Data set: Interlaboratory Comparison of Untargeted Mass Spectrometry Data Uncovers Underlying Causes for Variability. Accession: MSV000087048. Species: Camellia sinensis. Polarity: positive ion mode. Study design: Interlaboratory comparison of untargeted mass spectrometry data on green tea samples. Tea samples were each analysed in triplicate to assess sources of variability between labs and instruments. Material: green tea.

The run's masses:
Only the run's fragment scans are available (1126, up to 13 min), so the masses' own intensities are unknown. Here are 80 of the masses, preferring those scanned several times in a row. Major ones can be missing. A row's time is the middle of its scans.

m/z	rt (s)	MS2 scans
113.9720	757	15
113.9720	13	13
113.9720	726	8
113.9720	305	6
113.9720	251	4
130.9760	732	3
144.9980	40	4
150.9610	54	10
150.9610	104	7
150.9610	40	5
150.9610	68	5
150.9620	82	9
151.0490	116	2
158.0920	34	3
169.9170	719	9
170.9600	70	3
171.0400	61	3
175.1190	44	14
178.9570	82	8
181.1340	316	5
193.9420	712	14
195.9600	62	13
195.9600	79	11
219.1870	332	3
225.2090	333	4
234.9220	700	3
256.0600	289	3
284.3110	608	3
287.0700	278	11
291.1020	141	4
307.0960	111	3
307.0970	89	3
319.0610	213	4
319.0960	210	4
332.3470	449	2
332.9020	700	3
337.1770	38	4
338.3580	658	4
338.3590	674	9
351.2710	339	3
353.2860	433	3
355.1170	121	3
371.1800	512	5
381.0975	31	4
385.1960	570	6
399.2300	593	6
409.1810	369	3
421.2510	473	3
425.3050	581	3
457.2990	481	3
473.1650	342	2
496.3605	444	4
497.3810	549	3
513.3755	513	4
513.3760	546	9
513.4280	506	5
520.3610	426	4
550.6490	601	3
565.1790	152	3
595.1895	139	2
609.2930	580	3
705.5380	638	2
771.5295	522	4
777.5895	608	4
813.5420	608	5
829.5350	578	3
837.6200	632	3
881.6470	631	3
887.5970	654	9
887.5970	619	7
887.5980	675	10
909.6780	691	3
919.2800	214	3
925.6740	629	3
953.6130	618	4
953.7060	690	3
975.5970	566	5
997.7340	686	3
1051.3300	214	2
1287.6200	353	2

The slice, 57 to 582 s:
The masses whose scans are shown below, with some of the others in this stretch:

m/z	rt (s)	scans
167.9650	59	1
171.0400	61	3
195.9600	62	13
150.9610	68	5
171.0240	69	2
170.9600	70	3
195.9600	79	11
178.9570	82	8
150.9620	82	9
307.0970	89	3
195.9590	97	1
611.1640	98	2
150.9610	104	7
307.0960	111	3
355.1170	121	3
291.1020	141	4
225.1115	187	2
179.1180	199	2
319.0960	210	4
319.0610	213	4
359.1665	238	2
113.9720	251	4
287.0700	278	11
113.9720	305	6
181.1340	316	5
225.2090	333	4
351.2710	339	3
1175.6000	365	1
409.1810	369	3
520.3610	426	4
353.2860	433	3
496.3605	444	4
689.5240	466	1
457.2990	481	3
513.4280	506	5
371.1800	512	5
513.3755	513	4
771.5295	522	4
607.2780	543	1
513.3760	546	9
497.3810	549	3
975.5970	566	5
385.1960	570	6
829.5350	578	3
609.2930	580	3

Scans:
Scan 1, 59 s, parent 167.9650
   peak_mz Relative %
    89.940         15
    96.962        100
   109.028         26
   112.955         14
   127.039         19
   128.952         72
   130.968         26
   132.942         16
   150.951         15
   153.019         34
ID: Likely inorganic or metal-containing ion. Confidence 0.80.

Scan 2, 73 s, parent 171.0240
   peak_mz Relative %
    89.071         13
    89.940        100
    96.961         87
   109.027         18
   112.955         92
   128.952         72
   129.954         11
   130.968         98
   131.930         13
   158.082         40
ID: Likely inorganic or metal-containing ion. Confidence 0.80.

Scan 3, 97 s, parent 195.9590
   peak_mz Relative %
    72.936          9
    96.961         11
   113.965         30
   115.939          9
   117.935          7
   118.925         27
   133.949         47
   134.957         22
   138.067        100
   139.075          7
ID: Likely inorganic or metal-containing ion. Confidence 0.80.

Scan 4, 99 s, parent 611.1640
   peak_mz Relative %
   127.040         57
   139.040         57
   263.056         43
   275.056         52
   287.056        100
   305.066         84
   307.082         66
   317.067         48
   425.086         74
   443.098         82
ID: Precursor loses C12H20O10 to 287.056. Best ion formula, uncertain: C27H31O16+. A better scan would help confirm this. Confidence 0.87.

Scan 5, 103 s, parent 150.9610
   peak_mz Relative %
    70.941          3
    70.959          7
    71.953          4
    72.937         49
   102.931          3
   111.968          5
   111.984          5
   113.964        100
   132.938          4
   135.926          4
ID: Likely inorganic or metal-containing ion. Confidence 0.80.

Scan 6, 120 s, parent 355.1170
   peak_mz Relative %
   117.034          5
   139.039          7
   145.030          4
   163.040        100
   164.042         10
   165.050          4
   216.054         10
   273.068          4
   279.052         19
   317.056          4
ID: Fragments: 163.040 C9H7O3+, 139.039 C7H7O3+, 117.034 C8H5O+. Composition C20H19O6+; not identified further. Confidence 0.94.
Ranked candidates for C20H18O6 [M+H]+:
- 0.24 COc1cc(C=CC(=O)CC(=O)C=Cc2ccc(O)c(O)c2)ccc1O
- 0.76 none of these

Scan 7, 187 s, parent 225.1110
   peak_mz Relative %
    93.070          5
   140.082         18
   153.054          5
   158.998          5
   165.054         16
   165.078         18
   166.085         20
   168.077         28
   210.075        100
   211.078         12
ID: Best ion formula, uncertain: C12H17O4+. A better scan would help confirm this.

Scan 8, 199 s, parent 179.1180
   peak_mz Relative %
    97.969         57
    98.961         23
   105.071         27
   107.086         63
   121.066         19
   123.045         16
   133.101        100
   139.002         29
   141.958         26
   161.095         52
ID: Composition C10H15N2O+; not identified further.

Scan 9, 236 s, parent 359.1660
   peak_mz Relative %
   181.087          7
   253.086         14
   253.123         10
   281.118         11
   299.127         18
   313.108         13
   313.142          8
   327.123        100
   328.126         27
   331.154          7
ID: Likely metal adduct ion. Confidence 0.54.

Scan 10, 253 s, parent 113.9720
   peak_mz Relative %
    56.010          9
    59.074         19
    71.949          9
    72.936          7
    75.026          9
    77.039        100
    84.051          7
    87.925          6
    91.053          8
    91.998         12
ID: Likely inorganic or metal-containing ion. A better scan would help confirm this. Confidence 0.78.

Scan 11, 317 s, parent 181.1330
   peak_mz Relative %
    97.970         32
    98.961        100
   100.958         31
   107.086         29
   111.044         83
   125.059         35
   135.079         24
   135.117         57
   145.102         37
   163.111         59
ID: Best ion formula, uncertain: C10H17N2O+. Another ion of the same compound would help confirm this. Some main peaks are unassigned, so the spectrum may be mixed.

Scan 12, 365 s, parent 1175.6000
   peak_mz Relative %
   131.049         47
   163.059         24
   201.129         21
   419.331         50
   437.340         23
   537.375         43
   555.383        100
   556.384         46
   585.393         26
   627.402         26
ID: C61H91O22+; most likely C61H90O22 as [M+H]+. No structure assigned. Some main peaks are unassigned, so the spectrum may be mixed.

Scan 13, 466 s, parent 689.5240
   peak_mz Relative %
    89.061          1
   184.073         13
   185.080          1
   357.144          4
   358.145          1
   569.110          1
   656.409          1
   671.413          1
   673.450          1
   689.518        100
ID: Peaks explained: 185.080 C9H13O4+, 184.073 C5H15NO4P+. C37H74N2O7P+; most likely C37H73N2O7P as [M+H]+. No structure assigned. Confidence 0.71.

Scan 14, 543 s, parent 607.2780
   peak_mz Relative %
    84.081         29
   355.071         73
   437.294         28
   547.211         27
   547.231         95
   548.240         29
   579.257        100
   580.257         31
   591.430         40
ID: Likely siloxane background ion. A better scan would help confirm this. Confidence 0.93.

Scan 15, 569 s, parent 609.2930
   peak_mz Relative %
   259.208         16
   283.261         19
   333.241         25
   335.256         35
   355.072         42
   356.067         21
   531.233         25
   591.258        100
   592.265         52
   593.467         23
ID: Likely siloxane background ion. A better scan would help confirm this. Confidence 0.89.

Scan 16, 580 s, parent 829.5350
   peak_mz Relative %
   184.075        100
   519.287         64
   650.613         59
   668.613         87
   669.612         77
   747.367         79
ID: Likely siloxane background ion. A better scan would help confirm this. Confidence 0.93.

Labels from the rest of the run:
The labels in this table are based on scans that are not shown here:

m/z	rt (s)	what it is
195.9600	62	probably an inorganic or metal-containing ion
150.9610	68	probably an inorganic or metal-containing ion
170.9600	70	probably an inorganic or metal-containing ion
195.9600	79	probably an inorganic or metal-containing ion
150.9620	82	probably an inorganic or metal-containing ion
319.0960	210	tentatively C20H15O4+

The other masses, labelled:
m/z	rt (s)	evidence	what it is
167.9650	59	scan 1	probably an inorganic or metal-containing ion
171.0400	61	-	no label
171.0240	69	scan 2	probably an inorganic or metal-containing ion
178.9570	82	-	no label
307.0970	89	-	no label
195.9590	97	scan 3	probably an inorganic or metal-containing ion
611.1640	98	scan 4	tentatively C27H31O16+
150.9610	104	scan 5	probably an inorganic or metal-containing ion
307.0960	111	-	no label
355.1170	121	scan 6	C20H19O6+
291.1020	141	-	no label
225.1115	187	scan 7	tentatively C12H17O4+
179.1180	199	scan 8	probably C10H15N2O+
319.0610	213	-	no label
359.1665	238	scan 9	probably a metal adduct ion
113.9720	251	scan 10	probably an inorganic or metal-containing ion
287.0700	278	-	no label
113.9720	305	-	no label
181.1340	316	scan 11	tentatively C10H17N2O+ (the spectrum may be mixed)
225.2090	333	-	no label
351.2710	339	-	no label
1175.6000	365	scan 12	probably C61H90O22 [M+H]+ (the spectrum may be mixed)
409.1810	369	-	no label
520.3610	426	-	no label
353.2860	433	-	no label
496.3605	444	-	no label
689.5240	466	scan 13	probably C37H73N2O7P [M+H]+
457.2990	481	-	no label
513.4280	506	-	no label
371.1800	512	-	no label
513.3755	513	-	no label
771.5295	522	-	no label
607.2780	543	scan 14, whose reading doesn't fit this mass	no label
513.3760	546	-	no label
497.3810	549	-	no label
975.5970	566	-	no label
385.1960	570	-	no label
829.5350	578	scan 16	probably a siloxane background ion
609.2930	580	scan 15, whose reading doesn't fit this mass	no label